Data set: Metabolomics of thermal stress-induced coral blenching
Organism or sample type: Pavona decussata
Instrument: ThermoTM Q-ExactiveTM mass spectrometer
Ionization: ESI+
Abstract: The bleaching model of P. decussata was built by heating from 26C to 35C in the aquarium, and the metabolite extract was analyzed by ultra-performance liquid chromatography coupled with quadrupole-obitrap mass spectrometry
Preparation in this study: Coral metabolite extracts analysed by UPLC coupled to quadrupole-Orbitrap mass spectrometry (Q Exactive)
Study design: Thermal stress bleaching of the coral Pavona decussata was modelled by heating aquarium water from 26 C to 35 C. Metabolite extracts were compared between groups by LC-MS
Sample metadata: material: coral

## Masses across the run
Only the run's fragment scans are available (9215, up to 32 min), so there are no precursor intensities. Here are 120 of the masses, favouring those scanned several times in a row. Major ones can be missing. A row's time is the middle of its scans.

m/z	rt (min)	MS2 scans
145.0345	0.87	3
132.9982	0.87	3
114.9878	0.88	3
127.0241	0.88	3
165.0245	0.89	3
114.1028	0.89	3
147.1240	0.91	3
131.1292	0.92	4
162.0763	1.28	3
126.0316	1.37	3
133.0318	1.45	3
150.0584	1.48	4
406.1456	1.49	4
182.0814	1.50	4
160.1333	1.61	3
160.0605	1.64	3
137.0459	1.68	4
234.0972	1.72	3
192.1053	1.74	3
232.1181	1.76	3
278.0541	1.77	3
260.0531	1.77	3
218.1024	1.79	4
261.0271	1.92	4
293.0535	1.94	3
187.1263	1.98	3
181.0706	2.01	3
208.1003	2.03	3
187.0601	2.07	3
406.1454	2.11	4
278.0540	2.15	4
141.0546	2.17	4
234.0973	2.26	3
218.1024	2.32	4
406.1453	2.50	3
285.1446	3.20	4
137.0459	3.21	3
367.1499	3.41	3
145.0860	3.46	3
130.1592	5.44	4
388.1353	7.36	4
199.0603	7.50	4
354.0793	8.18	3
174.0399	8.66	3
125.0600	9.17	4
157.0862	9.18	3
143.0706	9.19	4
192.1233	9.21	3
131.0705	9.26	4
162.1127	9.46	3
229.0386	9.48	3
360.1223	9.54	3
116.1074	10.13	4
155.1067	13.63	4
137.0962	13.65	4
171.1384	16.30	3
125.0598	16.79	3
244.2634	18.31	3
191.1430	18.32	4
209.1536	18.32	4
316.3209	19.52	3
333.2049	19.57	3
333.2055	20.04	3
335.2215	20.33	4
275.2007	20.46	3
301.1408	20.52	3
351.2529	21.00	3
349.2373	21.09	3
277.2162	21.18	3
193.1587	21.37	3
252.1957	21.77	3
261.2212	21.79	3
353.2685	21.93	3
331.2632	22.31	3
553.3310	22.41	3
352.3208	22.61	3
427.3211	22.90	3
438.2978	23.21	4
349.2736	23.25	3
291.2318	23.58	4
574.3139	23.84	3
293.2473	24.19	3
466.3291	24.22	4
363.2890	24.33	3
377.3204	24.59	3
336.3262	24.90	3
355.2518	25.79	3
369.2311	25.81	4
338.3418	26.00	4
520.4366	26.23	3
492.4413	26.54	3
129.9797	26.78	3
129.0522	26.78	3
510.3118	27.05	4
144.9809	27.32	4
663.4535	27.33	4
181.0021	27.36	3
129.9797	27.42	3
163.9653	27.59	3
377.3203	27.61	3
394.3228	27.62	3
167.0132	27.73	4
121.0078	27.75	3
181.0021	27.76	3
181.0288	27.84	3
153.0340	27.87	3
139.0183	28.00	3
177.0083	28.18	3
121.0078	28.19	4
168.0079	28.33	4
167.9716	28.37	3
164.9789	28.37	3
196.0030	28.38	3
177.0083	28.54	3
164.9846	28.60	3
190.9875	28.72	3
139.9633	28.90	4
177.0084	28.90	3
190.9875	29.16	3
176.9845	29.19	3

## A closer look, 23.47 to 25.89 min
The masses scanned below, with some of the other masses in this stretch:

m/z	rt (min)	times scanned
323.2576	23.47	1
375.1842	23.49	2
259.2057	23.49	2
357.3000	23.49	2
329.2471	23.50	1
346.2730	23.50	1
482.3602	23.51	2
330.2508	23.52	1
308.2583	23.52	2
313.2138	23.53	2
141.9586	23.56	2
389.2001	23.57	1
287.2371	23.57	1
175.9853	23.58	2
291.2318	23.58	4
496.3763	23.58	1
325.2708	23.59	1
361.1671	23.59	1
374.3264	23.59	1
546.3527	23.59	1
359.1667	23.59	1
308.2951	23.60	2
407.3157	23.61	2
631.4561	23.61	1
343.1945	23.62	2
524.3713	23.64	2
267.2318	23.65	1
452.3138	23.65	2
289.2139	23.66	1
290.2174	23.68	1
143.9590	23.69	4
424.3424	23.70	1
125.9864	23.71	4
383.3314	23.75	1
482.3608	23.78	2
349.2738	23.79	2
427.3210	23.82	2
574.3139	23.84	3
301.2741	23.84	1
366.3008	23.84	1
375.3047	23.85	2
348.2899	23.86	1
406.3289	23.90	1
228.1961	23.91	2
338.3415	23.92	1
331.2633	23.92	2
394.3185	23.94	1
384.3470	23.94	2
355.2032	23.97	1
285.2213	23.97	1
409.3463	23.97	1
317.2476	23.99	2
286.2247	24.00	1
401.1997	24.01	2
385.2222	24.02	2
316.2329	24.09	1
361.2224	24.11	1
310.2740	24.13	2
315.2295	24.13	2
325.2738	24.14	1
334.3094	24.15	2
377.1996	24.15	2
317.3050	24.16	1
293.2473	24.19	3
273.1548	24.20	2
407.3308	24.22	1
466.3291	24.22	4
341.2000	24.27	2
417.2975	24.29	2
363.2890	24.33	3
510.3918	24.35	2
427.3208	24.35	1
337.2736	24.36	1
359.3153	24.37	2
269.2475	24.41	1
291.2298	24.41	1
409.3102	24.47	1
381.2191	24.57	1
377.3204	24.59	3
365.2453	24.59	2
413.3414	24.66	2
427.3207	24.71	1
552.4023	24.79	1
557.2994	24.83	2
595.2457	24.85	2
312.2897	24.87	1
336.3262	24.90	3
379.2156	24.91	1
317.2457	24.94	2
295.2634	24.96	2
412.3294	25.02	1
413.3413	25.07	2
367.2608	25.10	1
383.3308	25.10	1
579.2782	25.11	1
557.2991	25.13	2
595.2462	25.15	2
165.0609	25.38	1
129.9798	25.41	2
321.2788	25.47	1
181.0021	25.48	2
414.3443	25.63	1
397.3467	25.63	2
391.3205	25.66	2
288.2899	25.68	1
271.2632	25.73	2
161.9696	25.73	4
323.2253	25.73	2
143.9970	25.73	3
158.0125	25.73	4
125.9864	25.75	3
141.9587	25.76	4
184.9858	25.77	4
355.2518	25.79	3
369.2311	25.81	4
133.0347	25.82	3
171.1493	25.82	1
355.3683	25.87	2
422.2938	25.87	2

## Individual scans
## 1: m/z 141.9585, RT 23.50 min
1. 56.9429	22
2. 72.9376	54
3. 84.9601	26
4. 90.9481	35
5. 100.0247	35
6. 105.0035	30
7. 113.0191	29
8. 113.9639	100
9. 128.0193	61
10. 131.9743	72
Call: Likely iron adduct ion: FeC3H4NO2+.

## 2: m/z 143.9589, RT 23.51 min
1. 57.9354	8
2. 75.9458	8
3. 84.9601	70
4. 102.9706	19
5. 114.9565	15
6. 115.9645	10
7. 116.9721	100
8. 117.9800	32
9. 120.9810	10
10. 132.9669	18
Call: Likely inorganic or metal-containing ion.

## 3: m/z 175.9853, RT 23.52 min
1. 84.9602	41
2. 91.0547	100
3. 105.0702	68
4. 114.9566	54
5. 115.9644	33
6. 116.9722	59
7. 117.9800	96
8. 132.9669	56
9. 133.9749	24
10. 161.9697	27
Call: Likely inorganic or metal-containing ion. A better scan would help confirm this.

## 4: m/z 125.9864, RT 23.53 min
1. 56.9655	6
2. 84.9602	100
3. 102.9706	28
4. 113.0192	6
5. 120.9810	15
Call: Likely calcium adduct ion: CaC3H4NO2+.

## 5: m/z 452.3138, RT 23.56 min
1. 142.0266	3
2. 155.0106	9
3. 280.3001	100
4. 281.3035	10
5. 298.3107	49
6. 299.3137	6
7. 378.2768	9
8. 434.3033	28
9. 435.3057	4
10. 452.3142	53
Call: A weak lead: LPE O-17:1, C22H46NO6P, [M+H]+.
Peaks:
  m/z 155.0106 C3H8O5P+
  m/z 280.3001 C19H38N+ loss of C3H9O6P
  m/z 298.3107 C19H40NO+ loss of C3H7O5P
  m/z 378.2768 C19H41NO4P+ loss of C3H6O2
  m/z 434.3033 C22H45NO5P+ loss of H2O
  m/z 452.3142 precursor

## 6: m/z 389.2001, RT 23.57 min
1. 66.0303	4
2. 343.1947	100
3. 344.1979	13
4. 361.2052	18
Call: Precursor loses CO to 361.2052, CH2O2 to 343.1947. Tentative formulas, best first: C19H33O6S+ 0.10. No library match.

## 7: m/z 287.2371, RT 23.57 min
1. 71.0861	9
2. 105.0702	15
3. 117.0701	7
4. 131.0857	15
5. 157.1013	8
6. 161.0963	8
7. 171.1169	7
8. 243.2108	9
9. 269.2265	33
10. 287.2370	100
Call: The ion is C20H31O+.
Peaks:
  m/z 71.0861 C5H11+
  m/z 105.0702 C8H9+ loss of C12H22O
  m/z 117.0701 C9H9+ loss of C11H22O
  m/z 131.0857 C10H11+ loss of C10H20O
  m/z 157.1013 C12H13+ loss of C8H18O
  m/z 161.0963 C11H13O+ loss of C9H18
  m/z 171.1169 C13H15+ loss of C7H16O
  m/z 243.2108 C18H27+ loss of C2H4O
  m/z 269.2265 C20H29+ loss of H2O
  m/z 287.2370 precursor

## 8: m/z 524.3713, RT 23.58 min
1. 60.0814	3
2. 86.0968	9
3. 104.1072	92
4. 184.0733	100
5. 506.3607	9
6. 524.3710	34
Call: Lipid: LPC 18:0 (C26H54NO7P, [M+H]+).
Peaks:
  m/z 86.0968 C5H12N+
  m/z 104.1072 C5H14NO+
  m/z 184.0733 C5H15NO4P+
  m/z 506.3607 C26H53NO6P+ loss of H2O
  m/z 524.3710 precursor

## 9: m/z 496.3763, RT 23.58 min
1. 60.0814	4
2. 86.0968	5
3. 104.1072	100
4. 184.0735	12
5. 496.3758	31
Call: Likely the lipid LPC O-17:0 (C25H54NO6P, [M+H]+).
Peaks:
  m/z 86.0968 C5H12N+
  m/z 104.1072 C5H14NO+
  m/z 184.0735 C5H15NO4P+
  m/z 496.3758 precursor

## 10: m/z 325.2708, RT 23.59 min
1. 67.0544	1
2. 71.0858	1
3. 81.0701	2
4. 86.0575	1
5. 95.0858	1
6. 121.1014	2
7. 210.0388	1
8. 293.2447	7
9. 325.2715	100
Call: Precursor loses CH4O to 293.2447. By mass alone: 121.1014 C9H13+, 95.0858 C7H11+, 81.0701 C6H9+, 71.0858 C5H11+, 67.0544 C5H7+. No confident formula. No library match.

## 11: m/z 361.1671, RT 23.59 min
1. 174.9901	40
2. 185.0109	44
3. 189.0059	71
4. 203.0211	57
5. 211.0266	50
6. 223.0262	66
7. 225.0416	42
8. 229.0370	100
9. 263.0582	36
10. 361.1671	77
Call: Likely metal adduct ion.

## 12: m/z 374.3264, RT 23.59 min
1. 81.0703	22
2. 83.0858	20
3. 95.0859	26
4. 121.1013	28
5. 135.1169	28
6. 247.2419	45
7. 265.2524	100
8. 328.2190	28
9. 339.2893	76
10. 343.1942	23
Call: Level 3: C21H40O4 | [M+NH4]+ | MG 18:1 or isomer.
Peaks:
  m/z 81.0703 C6H9+
  m/z 83.0858 C6H11+
  m/z 95.0859 C7H11+
  m/z 121.1013 C9H13+
  m/z 135.1169 C10H15+
  m/z 247.2419 C18H31+
  m/z 265.2524 C18H33O+
  m/z 339.2893 C21H39O3+ loss of H2O + NH3

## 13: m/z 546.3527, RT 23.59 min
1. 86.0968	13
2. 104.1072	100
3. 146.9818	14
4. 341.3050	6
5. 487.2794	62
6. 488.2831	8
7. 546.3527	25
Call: Appears at about the same time as scan 8, and the two masses fit one molecule, C26H54NO7P, as [M+H]+ there and [M+Na]+ here. The ion is then C26H54NNaO7P+.
Peaks:
  m/z 86.0968 C5H12N+
  m/z 104.1072 C5H14NO+
  m/z 146.9818 C2H5NaO4P+
  m/z 341.3050 C21H41O3+
  m/z 487.2794 C23H45NaO7P+ loss of C3H9N
  m/z 546.3527 precursor

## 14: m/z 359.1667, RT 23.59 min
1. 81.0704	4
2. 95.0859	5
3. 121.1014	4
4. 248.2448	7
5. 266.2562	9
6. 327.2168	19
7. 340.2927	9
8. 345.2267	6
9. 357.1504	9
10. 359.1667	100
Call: By mass alone: 121.1014 C9H13+, 95.0859 C7H11+, 81.0704 C6H9+. No confident formula. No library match.

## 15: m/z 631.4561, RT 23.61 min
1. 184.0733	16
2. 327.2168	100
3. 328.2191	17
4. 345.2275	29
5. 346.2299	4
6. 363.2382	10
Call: Tentative formulas, best first: C38H63O7+ 0.65. The first would be C38H62O7 as [M+H]+. If C38H63O7+: peaks explained: 363.2382 C18H35O7+, 345.2275 C18H33O6+, 327.2168 C18H31O5+. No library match.

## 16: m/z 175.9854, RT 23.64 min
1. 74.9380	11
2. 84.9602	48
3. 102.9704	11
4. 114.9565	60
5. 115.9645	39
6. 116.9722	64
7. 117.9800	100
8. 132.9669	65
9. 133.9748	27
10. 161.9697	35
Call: Likely inorganic or metal-containing ion.

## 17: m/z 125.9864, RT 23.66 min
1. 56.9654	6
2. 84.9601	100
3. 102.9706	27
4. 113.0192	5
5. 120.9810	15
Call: Likely calcium adduct ion: CaC3H4NO2+.

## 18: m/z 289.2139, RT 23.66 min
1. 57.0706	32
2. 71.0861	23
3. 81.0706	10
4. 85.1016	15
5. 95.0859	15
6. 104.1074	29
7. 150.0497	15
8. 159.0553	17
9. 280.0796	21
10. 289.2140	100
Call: The ion is C17H30NaO2+. Another ion of the same compound would help confirm this.
Peaks:
  m/z 57.0706 C4H9+
  m/z 71.0861 C5H11+
  m/z 81.0706 C6H9+
  m/z 85.1016 C6H13+
  m/z 95.0859 C7H11+ loss of C10H19NaO2
  m/z 289.2140 precursor

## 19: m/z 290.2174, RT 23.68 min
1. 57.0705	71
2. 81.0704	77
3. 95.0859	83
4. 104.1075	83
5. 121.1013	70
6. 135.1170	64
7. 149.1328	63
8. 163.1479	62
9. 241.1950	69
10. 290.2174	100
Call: By mass alone: 81.0704 C6H9+, 57.0705 C4H9+. No confident formula. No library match.

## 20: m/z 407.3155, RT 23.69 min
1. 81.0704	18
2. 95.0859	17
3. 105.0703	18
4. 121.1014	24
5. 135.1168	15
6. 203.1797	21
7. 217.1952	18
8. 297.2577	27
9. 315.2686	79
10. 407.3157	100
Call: The ion is C25H43O4+.
Peaks:
  m/z 81.0704 C6H9+
  m/z 95.0859 C7H11+
  m/z 105.0703 C8H9+
  m/z 121.1014 C9H13+
  m/z 135.1168 C10H15+
  m/z 203.1797 C15H23+
  m/z 217.1952 C16H25+ loss of C9H18O4
  m/z 297.2577 C22H33+
  m/z 315.2686 C22H35O+ loss of C3H8O3
  m/z 407.3157 precursor

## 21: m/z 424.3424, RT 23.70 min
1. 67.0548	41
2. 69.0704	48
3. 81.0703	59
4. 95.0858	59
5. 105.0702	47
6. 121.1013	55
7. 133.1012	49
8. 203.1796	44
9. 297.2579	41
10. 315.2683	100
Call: C25H46NO4+; most likely C25H42O4 as [M+NH4]+. No structure assigned.
Peaks:
  m/z 67.0548 C5H7+
  m/z 69.0704 C5H9+
  m/z 81.0703 C6H9+
  m/z 95.0858 C7H11+
  m/z 105.0702 C8H9+
  m/z 121.1013 C9H13+
  m/z 133.1012 C10H13+
  m/z 203.1796 C15H23+
  m/z 297.2579 C22H33+
  m/z 315.2683 C22H35O+

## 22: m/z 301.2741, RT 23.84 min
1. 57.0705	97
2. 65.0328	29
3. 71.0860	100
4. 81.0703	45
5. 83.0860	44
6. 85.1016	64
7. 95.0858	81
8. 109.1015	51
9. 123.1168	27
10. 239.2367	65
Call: C18H37O3+; most likely C18H36O3 as [M+H]+. No structure assigned.
Peaks:
  m/z 57.0705 C4H9+
  m/z 71.0860 C5H11+
  m/z 81.0703 C6H9+
  m/z 83.0860 C6H11+
  m/z 85.1016 C6H13+
  m/z 95.0858 C7H11+
  m/z 109.1015 C8H13+
  m/z 123.1168 C9H15+
  m/z 239.2367 C16H31O+ loss of C2H6O2
Candidates for C18H36O3 [M+H]+, with the chance of each:
  0.50 2-Hydroxyethyl palmitate, CCCCCCCCCCCCCCCC(=O)OCCO
  0.04 2-hydroxypropyl pentadecanoate, CCCCCCCCCCCCCCC(=O)OCC(C)O
  0.46 not listed

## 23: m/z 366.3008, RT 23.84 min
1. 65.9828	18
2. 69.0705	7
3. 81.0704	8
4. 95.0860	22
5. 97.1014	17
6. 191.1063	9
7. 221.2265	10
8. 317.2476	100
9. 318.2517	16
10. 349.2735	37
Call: C22H40NO3+; most likely C22H36O3 as [M+NH4]+. No structure assigned.
Peaks:
  m/z 69.0705 C5H9+
  m/z 81.0704 C6H9+
  m/z 95.0860 C7H11+
  m/z 97.1014 C7H13+
  m/z 191.1063 C12H15O2+
  m/z 221.2265 C16H29+ loss of C6H11NO3
  m/z 317.2476 C21H33O2+
  m/z 349.2735 C22H37O3+ loss of NH3

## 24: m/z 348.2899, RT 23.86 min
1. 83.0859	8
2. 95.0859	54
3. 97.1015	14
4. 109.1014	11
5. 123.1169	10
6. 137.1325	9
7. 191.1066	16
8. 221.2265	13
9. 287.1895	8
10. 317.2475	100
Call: The ion is C22H38NO2+.
Peaks:
  m/z 83.0859 C6H11+
  m/z 95.0859 C7H11+
  m/z 97.1015 C7H13+
  m/z 109.1014 C8H13+
  m/z 123.1169 C9H15+
  m/z 137.1325 C10H17+
  m/z 191.1066 C12H15O2+ loss of C10H23N
  m/z 221.2265 C16H29+ loss of C6H9NO2
  m/z 317.2475 C21H33O2+ loss of CH5N

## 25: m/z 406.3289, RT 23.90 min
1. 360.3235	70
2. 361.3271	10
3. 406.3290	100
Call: C23H45NNaO3+; most likely C23H45NO3 as [M+Na]+. No structure assigned. Another ion of the same compound would help confirm this.
Peaks:
  m/z 360.3235 C22H43NNaO+ loss of CH2O2
  m/z 406.3290 precursor

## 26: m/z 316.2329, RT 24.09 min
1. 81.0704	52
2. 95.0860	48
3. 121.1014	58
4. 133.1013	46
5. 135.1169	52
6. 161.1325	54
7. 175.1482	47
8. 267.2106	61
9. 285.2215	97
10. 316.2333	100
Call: By mass alone: 95.0860 C7H11+, 81.0704 C6H9+. No confident formula. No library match.

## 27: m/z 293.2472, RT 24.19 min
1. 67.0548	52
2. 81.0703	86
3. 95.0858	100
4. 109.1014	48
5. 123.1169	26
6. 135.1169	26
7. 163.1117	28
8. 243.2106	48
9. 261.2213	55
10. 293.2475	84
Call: The ion is C19H33O2+. Class: Fatty Acyls.
Peaks:
  m/z 67.0548 C5H7+
  m/z 81.0703 C6H9+
  m/z 95.0858 C7H11+ loss of C12H22O2
  m/z 109.1014 C8H13+ loss of C11H20O2
  m/z 123.1169 C9H15+ loss of C10H18O2
  m/z 135.1169 C10H15+ loss of C9H18O2
  m/z 163.1117 C11H15O+ loss of C8H18O
  m/z 243.2106 C18H27+
  m/z 261.2213 C18H29O+ loss of CH4O
  m/z 293.2475 precursor

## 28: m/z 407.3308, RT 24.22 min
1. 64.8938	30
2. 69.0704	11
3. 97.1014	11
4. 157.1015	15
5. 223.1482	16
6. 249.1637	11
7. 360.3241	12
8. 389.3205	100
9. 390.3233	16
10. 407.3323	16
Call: Best ion formula, uncertain: C29H43O+.
Peaks:
  m/z 69.0704 C5H9+
  m/z 97.1014 C7H13+
  m/z 157.1015 C12H13+
  m/z 223.1482 C17H19+ loss of C12H24O
  m/z 249.1637 C19H21+ loss of C10H22O
  m/z 389.3205 C29H41+ loss of H2O
  m/z 407.3323 precursor

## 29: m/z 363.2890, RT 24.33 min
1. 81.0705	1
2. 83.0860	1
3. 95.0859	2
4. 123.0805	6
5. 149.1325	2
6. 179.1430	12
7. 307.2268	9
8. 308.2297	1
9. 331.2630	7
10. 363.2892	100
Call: The ion is C23H39O3+.
Peaks:
  m/z 81.0705 C6H9+
  m/z 83.0860 C6H11+
  m/z 95.0859 C7H11+
  m/z 123.0805 C8H11O+
  m/z 149.1325 C11H17+
  m/z 179.1430 C12H19O+ loss of C11H20O2
  m/z 307.2268 C19H31O3+ loss of C4H8
  m/z 331.2630 C22H35O2+ loss of CH4O
  m/z 363.2892 precursor

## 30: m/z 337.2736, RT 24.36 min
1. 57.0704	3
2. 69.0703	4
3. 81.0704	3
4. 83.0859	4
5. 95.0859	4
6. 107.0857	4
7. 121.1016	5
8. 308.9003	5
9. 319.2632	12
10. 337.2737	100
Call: The ion is C21H37O3+.
Peaks:
  m/z 57.0704 C4H9+
  m/z 69.0703 C5H9+
  m/z 81.0704 C6H9+
  m/z 83.0859 C6H11+
  m/z 95.0859 C7H11+
  m/z 107.0857 C8H11+
  m/z 121.1016 C9H13+
  m/z 319.2632 C21H35O2+ loss of H2O
  m/z 337.2737 precursor

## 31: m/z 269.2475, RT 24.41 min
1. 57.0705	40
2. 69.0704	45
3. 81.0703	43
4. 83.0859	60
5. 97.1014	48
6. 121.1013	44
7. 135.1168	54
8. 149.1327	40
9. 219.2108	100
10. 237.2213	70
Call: The ion is C17H33O2+.
Peaks:
  m/z 57.0705 C4H9+
  m/z 69.0704 C5H9+
  m/z 81.0703 C6H9+ loss of C11H24O2
  m/z 83.0859 C6H11+ loss of C11H22O2
  m/z 97.1014 C7H13+ loss of C10H20O2
  m/z 121.1013 C9H13+
  m/z 135.1168 C10H15+
  m/z 219.2108 C16H27+
  m/z 237.2213 C16H29O+ loss of CH4O
Candidates for C17H34O3 [M+H-H2O]+, with the chance of each:
  0.07 methyl 7-hydroxyhexadecanoate, CCCCCCCCCC(O)CCCCCC(=O)OC
  0.07 methyl 10-hydroxyhexadecanoate, CCCCCCC(O)CCCCCCCCC(=O)OC
  0.06 methyl 8-hydroxyhexadecanoate, CCCCCCCCC(O)CCCCCCC(=O)OC
  0.05 methyl 6-hydroxyhexadecanoate, CCCCCCCCCCC(O)CCCCC(=O)OC
  0.03 methyl 9-hydroxyhexadecanoate, CCCCCCCC(O)CCCCCCCC(=O)OC
  0.72 not listed

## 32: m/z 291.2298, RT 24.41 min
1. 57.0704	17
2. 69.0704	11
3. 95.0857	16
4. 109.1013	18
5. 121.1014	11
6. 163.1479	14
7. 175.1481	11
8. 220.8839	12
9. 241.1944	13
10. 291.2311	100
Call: A weak lead: FA 16:1 methyl ester, C17H32O2, [M+Na]+. Another ion of the same compound would help confirm this.
Peaks:
  m/z 57.0704 C4H9+
  m/z 69.0704 C5H9+
  m/z 95.0857 C7H11+ loss of C10H21NaO2
  m/z 109.1013 C8H13+ loss of C9H19NaO2
  m/z 121.1014 C9H13+
  m/z 163.1479 C12H19+
  m/z 291.2311 precursor

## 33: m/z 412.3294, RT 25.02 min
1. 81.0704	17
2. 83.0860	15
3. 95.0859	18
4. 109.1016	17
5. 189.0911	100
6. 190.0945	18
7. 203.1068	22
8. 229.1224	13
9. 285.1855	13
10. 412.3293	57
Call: Best ion formula, uncertain: C28H43O2+. The selected precursor is its M+1 isotope peak.

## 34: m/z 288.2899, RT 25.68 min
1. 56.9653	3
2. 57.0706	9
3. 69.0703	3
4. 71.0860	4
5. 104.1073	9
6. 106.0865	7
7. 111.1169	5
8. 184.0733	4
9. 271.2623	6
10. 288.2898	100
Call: Tentative formulas, best first: C17H38NO2+ 0.89. The first would be C17H37NO2 as [M+H]+. If C17H38NO2+: fragment formulas: 111.1169 C8H15+, 106.0865 C4H12NO2+, 104.1073 C5H14NO+, 71.0860 C5H11+, 69.0703 C5H9+, 57.0706 C4H9+. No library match.

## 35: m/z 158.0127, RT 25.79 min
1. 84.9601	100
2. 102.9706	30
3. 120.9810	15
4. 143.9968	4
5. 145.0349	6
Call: Likely calcium adduct ion: CaC4H8NO3+.

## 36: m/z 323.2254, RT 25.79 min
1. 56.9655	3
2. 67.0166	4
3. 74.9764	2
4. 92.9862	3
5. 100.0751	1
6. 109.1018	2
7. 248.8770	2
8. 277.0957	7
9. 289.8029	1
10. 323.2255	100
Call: By mass alone: 109.1018 C8H13+. No confident formula. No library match.

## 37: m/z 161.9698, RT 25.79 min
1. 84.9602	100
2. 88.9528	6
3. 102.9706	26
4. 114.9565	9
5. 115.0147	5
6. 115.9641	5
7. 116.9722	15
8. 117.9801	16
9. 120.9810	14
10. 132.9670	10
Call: Likely inorganic or metal-containing ion.

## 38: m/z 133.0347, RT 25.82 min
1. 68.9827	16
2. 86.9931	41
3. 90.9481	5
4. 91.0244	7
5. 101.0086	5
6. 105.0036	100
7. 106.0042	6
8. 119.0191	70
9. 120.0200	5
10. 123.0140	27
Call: Likely magnesium adduct ion: MgC3H9O4+.

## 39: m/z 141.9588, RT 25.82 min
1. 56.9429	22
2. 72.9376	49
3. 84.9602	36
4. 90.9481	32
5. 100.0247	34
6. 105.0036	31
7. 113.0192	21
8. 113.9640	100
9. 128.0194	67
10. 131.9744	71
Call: Likely iron adduct ion: FeC3H4NO2+.

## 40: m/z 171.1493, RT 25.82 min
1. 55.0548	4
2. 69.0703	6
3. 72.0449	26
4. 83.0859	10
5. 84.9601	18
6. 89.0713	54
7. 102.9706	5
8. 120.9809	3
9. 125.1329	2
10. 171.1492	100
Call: [M+H]+ of C9H18N2O; best candidate, uncertain: 3-Cyclohexyl-1,1-dimethylurea, CN(C)C(=O)NC1CCCCC1.
Peaks:
  m/z 55.0548 C4H7+ loss of C5H12N2O
  m/z 69.0703 C5H9+ loss of C4H10N2O
  m/z 72.0449 C3H6NO+ loss of C6H13N
  m/z 83.0859 C6H11+ loss of C3H8N2O
  m/z 89.0713 C3H9N2O+ loss of C6H10
  m/z 171.1492 precursor
Candidates for C9H18N2O [M+H]+, with the chance of each:
  0.62 3-Cyclohexyl-1,1-dimethylurea, CN(C)C(=O)NC1CCCCC1
  0.38 not listed

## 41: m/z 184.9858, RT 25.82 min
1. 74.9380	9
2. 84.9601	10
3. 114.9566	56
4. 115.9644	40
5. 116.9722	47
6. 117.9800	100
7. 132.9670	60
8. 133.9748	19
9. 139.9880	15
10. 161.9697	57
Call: Likely inorganic or metal-containing ion.

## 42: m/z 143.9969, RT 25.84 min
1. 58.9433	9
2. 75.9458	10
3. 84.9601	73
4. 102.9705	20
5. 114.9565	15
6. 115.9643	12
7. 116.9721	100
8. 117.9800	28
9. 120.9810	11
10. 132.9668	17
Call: Likely inorganic or metal-containing ion.

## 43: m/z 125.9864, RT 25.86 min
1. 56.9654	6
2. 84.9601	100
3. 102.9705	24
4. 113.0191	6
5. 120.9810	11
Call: Likely calcium adduct ion: CaC3H4NO2+.

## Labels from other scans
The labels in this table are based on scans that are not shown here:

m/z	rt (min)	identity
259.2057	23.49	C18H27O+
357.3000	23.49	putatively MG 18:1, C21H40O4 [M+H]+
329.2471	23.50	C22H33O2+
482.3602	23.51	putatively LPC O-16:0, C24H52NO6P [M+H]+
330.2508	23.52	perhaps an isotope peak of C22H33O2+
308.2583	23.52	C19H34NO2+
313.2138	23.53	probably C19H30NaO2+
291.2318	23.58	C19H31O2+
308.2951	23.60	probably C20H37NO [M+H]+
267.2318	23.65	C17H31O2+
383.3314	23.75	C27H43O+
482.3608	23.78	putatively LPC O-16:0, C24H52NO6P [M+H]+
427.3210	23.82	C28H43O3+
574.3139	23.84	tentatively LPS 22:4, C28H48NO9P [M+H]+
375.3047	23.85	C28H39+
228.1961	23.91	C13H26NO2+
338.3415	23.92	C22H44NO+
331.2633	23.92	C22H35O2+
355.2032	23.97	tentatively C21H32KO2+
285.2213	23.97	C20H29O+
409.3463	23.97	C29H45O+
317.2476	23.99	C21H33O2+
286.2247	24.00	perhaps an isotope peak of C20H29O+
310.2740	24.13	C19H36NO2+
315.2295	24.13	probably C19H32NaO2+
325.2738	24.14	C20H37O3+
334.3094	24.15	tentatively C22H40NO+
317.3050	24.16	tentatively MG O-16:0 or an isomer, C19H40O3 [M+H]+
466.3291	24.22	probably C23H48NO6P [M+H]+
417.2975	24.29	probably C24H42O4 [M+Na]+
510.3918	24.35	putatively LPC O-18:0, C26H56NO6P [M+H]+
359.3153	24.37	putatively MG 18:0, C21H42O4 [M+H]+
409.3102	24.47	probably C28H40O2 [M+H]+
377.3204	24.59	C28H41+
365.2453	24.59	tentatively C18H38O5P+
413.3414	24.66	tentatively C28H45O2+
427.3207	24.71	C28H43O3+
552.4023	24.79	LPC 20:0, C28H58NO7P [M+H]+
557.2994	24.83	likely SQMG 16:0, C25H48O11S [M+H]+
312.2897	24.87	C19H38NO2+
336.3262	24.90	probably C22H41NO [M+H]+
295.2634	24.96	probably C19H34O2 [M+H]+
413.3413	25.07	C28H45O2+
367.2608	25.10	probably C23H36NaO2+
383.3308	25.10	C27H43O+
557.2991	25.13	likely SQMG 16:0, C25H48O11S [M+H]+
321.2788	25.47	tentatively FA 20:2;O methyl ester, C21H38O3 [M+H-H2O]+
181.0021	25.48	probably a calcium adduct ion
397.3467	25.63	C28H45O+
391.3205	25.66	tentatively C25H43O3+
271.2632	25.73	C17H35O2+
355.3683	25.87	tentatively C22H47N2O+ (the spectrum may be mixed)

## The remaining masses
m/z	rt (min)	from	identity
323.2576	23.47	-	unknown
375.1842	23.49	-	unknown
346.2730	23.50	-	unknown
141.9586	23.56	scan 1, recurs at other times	probably an iron adduct ion (perhaps background, or a peak's tail)
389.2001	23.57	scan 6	unknown
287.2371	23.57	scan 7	C20H31O+
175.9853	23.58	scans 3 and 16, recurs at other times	probably an inorganic or metal-containing ion (perhaps background, or a peak's tail)
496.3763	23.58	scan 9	likely LPC O-17:0, C25H54NO6P [M+H]+
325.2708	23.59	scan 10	unknown
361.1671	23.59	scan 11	probably a metal adduct ion
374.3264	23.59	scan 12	tentatively MG 18:1 or an isomer, C21H40O4 [M+NH4]+
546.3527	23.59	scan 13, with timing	probably [M+Na]+ of the molecule that gives 524.3713 (LPC 18:0)
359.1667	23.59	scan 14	unknown
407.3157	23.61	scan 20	C25H43O4+
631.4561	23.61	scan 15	unknown
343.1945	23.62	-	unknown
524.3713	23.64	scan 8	LPC 18:0, C26H54NO7P [M+H]+
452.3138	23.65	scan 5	tentatively LPE O-17:1, C22H46NO6P [M+H]+
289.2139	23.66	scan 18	probably C17H30NaO2+
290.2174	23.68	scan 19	unknown
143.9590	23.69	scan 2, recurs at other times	probably an inorganic or metal-containing ion (perhaps background, or a peak's tail)
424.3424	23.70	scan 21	probably C25H42O4 [M+NH4]+
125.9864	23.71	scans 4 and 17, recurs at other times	probably a calcium adduct ion (perhaps background, or a peak's tail)
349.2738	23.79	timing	probably [M+H]+ of the molecule that gives 366.3008 (C22H36O3)
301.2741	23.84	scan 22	probably C18H36O3 [M+H]+
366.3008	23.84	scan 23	probably C22H36O3 [M+NH4]+
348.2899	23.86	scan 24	C22H38NO2+
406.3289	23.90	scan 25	probably C23H45NO3 [M+Na]+
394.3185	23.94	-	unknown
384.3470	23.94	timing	probably [M+H]+ of the molecule that gives 406.3289 (C23H45NO3)
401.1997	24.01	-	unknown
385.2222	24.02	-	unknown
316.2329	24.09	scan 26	unknown
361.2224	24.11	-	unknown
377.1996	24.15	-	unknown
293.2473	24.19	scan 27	C19H33O2+
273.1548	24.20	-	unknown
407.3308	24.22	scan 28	tentatively C29H43O+
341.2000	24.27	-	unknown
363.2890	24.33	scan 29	C23H39O3+
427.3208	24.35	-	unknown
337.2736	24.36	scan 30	C21H37O3+
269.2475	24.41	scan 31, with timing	probably [M+H]+ of the molecule that gives 291.2298 (tentatively FA 16:1 methyl ester)
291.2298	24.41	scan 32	tentatively FA 16:1 methyl ester, C17H32O2 [M+Na]+
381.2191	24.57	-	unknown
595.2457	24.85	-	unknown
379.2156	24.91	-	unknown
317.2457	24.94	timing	probably [M+Na]+ of the molecule that gives 295.2634 (C19H34O2)
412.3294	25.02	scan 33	perhaps an isotope peak of C28H43O2+
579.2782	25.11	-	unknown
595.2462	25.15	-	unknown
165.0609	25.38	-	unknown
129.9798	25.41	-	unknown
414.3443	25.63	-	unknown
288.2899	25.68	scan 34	unknown
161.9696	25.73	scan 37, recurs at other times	probably an inorganic or metal-containing ion (perhaps background, or a peak's tail)
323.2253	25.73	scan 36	unknown
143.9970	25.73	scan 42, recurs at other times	probably an inorganic or metal-containing ion (perhaps background, or a peak's tail)
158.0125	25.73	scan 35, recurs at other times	probably a calcium adduct ion (perhaps background, or a peak's tail)
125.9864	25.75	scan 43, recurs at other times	probably a calcium adduct ion (perhaps background, or a peak's tail)
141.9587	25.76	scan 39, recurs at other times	probably an iron adduct ion (perhaps background, or a peak's tail)
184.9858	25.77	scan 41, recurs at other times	probably an inorganic or metal-containing ion (perhaps background, or a peak's tail)
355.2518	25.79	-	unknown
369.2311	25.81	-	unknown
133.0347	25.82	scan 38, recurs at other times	probably a magnesium adduct ion (perhaps background, or a peak's tail)
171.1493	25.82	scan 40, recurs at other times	tentatively 3-Cyclohexyl-1,1-dimethylurea, C9H18N2O [M+H]+ (perhaps background, or a peak's tail)
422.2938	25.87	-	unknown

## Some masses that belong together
- At 23.64 min, 2 masses probably come from one molecule, LPC 18:0 (C26H54NO7P): 524.3713 [M+H]+ and 546.3527 [M+Na]+.
- At 23.84 min, 2 masses probably come from one molecule, C22H36O3: 366.3008 [M+NH4]+ and 349.2738 [M+H]+.
- At 23.90 min, 2 masses probably come from one molecule, C23H45NO3: 406.3289 [M+Na]+ and 384.3470 [M+H]+.
- At 24.41 min, 2 masses probably come from one molecule, tentatively FA 16:1 methyl ester (C17H32O2): 291.2298 [M+Na]+ and 269.2475 [M+H]+.
- At 24.96 min, 2 masses probably come from one molecule, C19H34O2: 295.2634 [M+H]+ and 317.2457 [M+Na]+.